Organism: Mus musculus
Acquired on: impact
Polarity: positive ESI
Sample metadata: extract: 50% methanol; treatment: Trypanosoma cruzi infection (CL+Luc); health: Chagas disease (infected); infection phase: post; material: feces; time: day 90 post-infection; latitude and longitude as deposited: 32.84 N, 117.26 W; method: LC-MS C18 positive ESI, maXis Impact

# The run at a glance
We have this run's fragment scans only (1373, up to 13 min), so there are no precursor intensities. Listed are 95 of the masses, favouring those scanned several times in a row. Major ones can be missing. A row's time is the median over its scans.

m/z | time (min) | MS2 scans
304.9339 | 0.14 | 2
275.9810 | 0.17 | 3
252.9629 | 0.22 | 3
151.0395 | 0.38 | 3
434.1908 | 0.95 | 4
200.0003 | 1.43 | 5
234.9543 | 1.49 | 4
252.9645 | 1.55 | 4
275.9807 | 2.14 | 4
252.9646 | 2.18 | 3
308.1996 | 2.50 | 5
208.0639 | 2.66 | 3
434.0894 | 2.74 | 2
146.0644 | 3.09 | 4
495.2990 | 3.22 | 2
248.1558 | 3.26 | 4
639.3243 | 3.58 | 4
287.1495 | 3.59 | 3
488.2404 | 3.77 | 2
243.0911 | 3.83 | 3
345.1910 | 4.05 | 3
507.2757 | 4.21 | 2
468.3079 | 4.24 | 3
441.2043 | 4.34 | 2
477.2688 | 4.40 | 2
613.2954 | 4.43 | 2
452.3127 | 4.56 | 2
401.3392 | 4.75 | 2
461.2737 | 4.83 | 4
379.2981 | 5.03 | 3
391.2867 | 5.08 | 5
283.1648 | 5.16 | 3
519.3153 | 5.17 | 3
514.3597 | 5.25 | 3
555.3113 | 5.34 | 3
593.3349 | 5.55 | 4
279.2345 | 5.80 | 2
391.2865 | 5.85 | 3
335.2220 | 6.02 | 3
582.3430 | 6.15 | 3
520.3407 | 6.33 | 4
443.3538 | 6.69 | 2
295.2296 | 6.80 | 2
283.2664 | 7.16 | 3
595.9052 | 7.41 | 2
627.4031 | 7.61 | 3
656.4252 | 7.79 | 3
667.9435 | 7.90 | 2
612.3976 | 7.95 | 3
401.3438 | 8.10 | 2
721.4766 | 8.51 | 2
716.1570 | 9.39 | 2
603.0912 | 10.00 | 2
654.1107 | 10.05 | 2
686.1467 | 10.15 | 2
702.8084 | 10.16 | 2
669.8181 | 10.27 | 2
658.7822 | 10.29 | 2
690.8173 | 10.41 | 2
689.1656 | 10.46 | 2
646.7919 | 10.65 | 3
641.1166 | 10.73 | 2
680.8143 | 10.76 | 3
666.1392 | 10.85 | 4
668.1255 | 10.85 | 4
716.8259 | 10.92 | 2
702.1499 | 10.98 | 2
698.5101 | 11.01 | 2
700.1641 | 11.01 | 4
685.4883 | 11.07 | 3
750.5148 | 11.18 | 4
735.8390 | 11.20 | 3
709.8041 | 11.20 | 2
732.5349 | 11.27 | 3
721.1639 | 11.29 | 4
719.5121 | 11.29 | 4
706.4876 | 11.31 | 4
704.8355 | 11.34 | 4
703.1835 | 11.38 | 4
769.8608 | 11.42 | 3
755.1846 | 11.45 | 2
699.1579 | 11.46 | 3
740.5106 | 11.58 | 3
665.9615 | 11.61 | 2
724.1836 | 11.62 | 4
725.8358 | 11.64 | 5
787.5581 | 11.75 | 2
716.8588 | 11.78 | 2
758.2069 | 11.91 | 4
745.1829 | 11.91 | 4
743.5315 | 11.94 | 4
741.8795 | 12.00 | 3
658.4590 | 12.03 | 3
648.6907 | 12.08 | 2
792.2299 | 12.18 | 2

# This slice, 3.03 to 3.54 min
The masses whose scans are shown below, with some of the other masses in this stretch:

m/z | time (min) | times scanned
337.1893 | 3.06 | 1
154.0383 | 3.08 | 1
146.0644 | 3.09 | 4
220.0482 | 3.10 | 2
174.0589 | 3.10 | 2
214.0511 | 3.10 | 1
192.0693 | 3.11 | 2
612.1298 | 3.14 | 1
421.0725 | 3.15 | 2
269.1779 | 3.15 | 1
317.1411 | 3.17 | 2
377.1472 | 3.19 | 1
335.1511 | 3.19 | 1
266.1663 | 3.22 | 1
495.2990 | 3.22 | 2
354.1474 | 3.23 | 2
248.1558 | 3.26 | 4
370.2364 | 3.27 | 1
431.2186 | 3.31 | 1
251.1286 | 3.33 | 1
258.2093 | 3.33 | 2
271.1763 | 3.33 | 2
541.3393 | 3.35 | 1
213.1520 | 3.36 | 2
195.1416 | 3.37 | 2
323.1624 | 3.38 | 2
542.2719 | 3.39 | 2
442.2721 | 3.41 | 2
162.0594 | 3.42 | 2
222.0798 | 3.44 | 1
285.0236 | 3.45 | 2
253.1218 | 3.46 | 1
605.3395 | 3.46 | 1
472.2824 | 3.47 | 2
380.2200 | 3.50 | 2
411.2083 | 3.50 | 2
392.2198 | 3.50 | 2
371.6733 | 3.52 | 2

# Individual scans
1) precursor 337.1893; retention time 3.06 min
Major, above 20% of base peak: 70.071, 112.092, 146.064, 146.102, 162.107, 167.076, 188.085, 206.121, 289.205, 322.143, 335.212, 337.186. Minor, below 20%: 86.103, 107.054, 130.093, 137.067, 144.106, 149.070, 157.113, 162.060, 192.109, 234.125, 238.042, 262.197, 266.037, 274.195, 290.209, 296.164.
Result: Reads as calcium adduct ion (CaC18H33OS+).

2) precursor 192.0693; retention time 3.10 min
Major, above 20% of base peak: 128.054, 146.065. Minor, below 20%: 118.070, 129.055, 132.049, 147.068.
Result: Tentatively N-acetyl-dl-methionine, CSCCC(NC(C)=O)C(=O)O (C7H13NO3S, [M+H]+).
Peak assignments: 118.070 C5H12NS+ (loss of C2H2O3) | 128.054 C6H10NS+ (loss of CH2O2 + H2O) | 132.049 C5H10NOS+ (loss of C2H4O2) | 146.065 C6H12NOS+ (loss of CH2O2)
Candidates for C7H13NO3S [M+H]+, with the chance of each: N-acetyl-dl-methionine, CSCCC(NC(C)=O)C(=O)O 0.52 | CC(=O)CNC(CCS)C(=O)O 0.05 | not listed 0.43

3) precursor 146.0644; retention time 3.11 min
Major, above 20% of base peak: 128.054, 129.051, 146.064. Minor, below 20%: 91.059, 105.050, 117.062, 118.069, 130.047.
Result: Likely formula C6H11NOS ([M+H]+, ion C6H12NOS+). A better scan would help confirm this.
Peak assignments: 91.059 C4H11S+ (loss of C2HNO) | 118.069 C5H12NS+ (loss of CO) | 128.054 C6H10NS+ (loss of H2O) | 146.064 C6H12NOS+ precursor

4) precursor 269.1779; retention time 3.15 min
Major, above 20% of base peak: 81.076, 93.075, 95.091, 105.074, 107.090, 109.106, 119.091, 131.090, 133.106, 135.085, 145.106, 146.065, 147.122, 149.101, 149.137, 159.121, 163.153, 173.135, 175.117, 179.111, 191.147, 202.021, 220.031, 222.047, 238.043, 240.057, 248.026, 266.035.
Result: Best ion formula, uncertain: C15H25O4+. A better scan would help confirm this. Some main peaks are unassigned, so the spectrum may be mixed.

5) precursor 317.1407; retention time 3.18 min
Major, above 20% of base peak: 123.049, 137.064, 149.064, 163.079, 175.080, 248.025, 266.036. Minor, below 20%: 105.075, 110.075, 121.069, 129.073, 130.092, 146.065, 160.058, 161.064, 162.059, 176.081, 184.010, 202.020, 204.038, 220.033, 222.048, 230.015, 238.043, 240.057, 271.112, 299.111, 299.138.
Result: Best ion formula, uncertain: C18H21O5+. A better scan would help confirm this. Some main peaks are unassigned, so the spectrum may be mixed.

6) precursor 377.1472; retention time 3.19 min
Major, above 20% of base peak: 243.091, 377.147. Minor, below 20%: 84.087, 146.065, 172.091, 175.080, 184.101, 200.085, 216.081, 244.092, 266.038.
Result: [M+H]+ of C17H20N4O6, probably Riboflavin, Cc1cc2nc3c(=O)[nH]c(=O)nc-3n(CC(O)C(O)C(O)CO)c2cc1C. Likely class: Pteridines and derivatives.
Peak assignments: 216.081 C16H10N+ | 377.147 C17H21N4O6+ precursor
Candidates for C17H20N4O6 [M+H]+, with the chance of each: Riboflavin, Cc1cc2nc3c(=O)[nH]c(=O)nc-3n(CC(O)C(O)C(O)CO)c2cc1C 0.89 | not listed 0.11

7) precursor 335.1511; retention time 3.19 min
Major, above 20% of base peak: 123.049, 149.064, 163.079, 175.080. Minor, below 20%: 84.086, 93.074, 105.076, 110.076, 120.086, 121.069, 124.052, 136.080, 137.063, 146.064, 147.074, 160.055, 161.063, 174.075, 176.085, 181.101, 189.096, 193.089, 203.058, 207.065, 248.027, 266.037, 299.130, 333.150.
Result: The ion is C18H23O6+. A better scan would help confirm this. Some main peaks are unassigned, so the spectrum may be mixed.

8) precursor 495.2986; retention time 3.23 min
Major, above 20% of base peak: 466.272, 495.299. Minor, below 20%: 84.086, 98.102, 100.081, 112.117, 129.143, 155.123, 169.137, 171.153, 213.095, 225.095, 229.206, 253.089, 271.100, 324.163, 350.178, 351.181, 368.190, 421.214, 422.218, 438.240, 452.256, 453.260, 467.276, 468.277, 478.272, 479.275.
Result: Likely formula C28H38N4O4 ([M+H]+, ion C28H39N4O4+).
Peak assignments: 253.089 C16H13O3+ | 324.163 C20H22NO3+ | 350.178 C22H24NO3+ | 421.214 C25H29N2O4+ (loss of C3H10N2) | 438.240 C25H32N3O4+ (loss of C3H7N) | 452.256 C26H34N3O4+ (loss of C2H5N) | 466.272 C27H36N3O4+ (loss of CH3N) | 478.272 C28H36N3O4+ (loss of NH3) | 495.299 C28H39N4O4+ precursor
Candidates for C28H38N4O4 [M+H]+, with the chance of each: O=C1CC2NCCCNCCCCN(CCCN1)C(=O)CCc1ccc(O)c(c1)Oc1ccc2cc1 (in silico) 0.17 | not listed 0.83

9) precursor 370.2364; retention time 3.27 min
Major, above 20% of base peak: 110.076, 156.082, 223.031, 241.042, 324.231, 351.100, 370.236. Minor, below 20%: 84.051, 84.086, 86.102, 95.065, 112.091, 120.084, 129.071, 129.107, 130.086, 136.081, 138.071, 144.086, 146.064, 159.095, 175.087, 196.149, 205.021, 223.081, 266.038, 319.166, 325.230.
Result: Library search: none. Formula: undetermined. Mass differences fit CH2O2 to 324.231. By mass alone: 156.082 C11H10N+, 129.071 C10H9+.

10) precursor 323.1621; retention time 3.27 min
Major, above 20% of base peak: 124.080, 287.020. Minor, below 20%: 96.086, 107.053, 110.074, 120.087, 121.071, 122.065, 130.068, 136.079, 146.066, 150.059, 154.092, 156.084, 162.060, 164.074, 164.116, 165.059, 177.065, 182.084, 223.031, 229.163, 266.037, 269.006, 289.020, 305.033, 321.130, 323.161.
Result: The ion is C16H23N2O5+. A better scan would help confirm this. Some main peaks are unassigned, so the spectrum may be mixed.

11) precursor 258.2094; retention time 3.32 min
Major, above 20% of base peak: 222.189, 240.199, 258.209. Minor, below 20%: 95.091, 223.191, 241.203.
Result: Likely formula C14H27NO3 ([M+H]+, ion C14H28NO3+). A better scan would help confirm this.
Peak assignments: 240.199 C14H26NO2+ (loss of H2O) | 258.209 C14H28NO3+ precursor
Candidates for C14H27NO3 [M+H]+, with the chance of each: CC1NC(CCCCCCCC(=O)O)CCC1O 0.17 | not listed 0.83

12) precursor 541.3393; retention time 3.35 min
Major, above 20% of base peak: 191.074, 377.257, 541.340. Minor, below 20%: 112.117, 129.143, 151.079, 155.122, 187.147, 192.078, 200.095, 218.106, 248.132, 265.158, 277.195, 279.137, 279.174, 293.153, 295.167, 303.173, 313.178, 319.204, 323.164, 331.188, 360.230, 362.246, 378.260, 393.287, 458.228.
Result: Best ion formula, uncertain: C30H45N4O5+. A better scan would help confirm this.
Peak assignments: 265.158 C14H21N2O3+ | 279.137 C14H19N2O4+ | 293.153 C15H21N2O4+ | 295.167 C15H23N2O4+ | 303.173 C17H23N2O3+ | 313.178 C15H25N2O5+ | 319.204 C18H27N2O3+ | 360.230 C20H30N3O3+ | 362.246 C20H32N3O3+ | 377.257 C20H33N4O3+ | 393.287 C21H37N4O3+ | 541.340 C30H45N4O5+ precursor

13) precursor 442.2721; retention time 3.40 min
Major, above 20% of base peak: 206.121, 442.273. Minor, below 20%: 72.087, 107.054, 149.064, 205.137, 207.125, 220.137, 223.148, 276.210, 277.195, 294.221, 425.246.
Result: Best ion formula, uncertain: C25H36N3O4+. A better scan would help confirm this. Some main peaks are unassigned, so the spectrum may be mixed.

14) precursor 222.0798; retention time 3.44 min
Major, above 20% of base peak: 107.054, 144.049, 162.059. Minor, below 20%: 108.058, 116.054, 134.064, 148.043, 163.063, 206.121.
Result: Likely formula C8H15NO4S ([M+H]+, ion C8H16NO4S+).
Peak assignments: 107.054 C4H11OS+ | 116.054 C5H10NS+ | 134.064 C5H12NOS+ (loss of C3H4O3) | 144.049 C6H10NOS+ (loss of C2H6O3) | 148.043 C5H10NO2S+ (loss of C3H6O2) | 162.059 C6H12NO2S+ (loss of C2H4O2)

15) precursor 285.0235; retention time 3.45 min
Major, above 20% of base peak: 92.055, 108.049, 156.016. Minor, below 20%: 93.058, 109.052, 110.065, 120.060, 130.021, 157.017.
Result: [M+H]+ of C10H9ClN4O2S, probably Sulfachloropyridazine, Nc1ccc(S(=O)(=O)Nc2ccc(Cl)nn2)cc1. Some main peaks are unassigned, so the spectrum may be mixed.

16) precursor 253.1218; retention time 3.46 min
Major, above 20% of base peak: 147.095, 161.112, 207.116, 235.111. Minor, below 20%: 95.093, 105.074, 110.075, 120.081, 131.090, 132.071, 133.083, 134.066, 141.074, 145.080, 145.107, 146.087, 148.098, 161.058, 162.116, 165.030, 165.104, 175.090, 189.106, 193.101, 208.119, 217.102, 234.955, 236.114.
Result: Best ion formula, uncertain: C12H17N2O4+. Another ion of the same compound would help confirm this. Some main peaks are unassigned, so the spectrum may be mixed.

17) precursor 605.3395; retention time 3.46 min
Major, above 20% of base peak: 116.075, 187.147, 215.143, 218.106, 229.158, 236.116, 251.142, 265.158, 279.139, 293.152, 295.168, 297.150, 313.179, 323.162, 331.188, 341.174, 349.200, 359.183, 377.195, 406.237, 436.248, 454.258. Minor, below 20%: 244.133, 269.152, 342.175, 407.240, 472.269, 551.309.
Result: Likely formula C27H48N4O11 ([M+H]+, ion C27H49N4O11+). A better scan would help confirm this.
Peak assignments: 236.116 C9H18NO6+ | 251.142 C13H19N2O3+ | 269.152 C13H21N2O4+ | 279.139 C19H19O2+ | 293.152 C15H21N2O4+ | 295.168 C15H23N2O4+ | 297.150 C19H21O3+ | 313.179 C15H25N2O5+ | 323.162 C16H23N2O5+ | 331.188 C15H27N2O6+ | 341.174 C16H25N2O6+ | 359.183 C16H27N2O7+ | 377.195 C16H29N2O8+ | 407.240 C18H35N2O8+ | 454.258 C22H36N3O7+ | 472.269 C22H38N3O8+ | 551.309 C27H43N4O8+ (loss of 3 H2O)

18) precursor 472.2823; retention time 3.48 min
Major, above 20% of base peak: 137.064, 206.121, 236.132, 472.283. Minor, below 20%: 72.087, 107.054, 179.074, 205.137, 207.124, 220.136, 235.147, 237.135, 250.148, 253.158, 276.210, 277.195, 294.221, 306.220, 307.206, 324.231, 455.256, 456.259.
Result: Best ion formula, uncertain: C26H38N3O5+.
Peak assignments: 220.136 C13H18NO2+ | 235.147 C13H19N2O2+ | 253.158 C13H21N2O3+ | 306.220 C17H28N3O2+ | 307.206 C22H27O+ | 324.231 C17H30N3O3+ | 455.256 C26H35N2O5+ (loss of NH3) | 472.283 C26H38N3O5+ precursor
Candidates for C26H37N3O5 [M+H]+, with the chance of each: COc1cc(CCC(=O)NCCCN(CCCCN)C(=O)CCc2ccc(O)cc2)ccc1O (in silico) 0.07 | COc1cc(CCC(=O)NCCCCNCCCNC(=O)CCc2ccc(O)cc2)ccc1O (in silico) 0.03 | not listed 0.90

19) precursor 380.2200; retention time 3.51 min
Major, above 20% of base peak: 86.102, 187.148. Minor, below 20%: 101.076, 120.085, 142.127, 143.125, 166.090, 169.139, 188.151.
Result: Likely formula C19H29N3O5 ([M+H]+, ion C19H30N3O5+).
Peak assignments: 187.148 C14H19+
Candidates for C19H29N3O5 [M+H]+, with the chance of each: Thr-Leu-Phe, CC(C)CC(NC(=O)C(N)C(C)O)C(=O)NC(Cc1ccccc1)C(=O)O 0.12 | Thr-Ile-Phe, CCC(C)C(NC(=O)C(N)C(C)O)C(=O)NC(Cc1ccccc1)C(=O)O 0.11 | not listed 0.77

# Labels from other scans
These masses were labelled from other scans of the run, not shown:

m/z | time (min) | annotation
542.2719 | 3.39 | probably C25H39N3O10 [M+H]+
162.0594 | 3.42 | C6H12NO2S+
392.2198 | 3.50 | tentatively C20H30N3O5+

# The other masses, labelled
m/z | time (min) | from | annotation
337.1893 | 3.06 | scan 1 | probably a calcium adduct ion
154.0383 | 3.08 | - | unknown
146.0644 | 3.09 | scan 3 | probably C6H11NOS [M+H]+
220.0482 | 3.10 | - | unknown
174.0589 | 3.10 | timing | probably [M+H-H2O]+ of the molecule that gives 192.0693 (tentatively N-acetyl-dl-methionine)
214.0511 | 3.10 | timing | probably [M+Na]+ of the molecule that gives 192.0693 (tentatively N-acetyl-dl-methionine)
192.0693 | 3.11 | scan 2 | tentatively N-acetyl-dl-methionine, C7H13NO3S [M+H]+
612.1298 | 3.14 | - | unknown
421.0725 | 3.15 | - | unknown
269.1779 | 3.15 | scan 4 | tentatively C15H25O4+ (the spectrum may be mixed)
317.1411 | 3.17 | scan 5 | tentatively C18H21O5+ (the spectrum may be mixed)
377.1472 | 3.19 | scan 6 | likely Riboflavin, C17H20N4O6 [M+H]+
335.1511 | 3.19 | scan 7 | probably C18H23O6+ (the spectrum may be mixed)
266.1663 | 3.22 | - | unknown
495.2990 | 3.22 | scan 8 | probably C28H38N4O4 [M+H]+
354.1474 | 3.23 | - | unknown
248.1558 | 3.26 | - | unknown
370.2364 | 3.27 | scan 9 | unknown
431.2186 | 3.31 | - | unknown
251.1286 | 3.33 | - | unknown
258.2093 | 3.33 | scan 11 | probably C14H27NO3 [M+H]+
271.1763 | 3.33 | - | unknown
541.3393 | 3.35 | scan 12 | tentatively C30H45N4O5+
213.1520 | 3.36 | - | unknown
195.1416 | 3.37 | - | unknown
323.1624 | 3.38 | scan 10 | probably C16H23N2O5+ (the spectrum may be mixed)
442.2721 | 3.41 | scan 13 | tentatively C25H36N3O4+ (the spectrum may be mixed)
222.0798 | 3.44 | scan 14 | probably C8H15NO4S [M+H]+
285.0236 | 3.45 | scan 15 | likely Sulfachloropyridazine, C10H9ClN4O2S [M+H]+ (the spectrum may be mixed), often an added standard
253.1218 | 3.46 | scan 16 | tentatively C12H17N2O4+ (the spectrum may be mixed)
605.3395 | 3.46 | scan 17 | probably C27H48N4O11 [M+H]+
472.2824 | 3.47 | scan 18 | tentatively C26H38N3O5+
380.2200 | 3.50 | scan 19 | probably C19H29N3O5 [M+H]+
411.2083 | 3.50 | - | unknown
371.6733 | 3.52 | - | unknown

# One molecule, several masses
- At 3.11 min, 3 masses probably come from one molecule, tentatively N-acetyl-dl-methionine (C7H13NO3S): 192.0693 [M+H]+, 214.0511 [M+Na]+ and 174.0589 [M+H-H2O]+.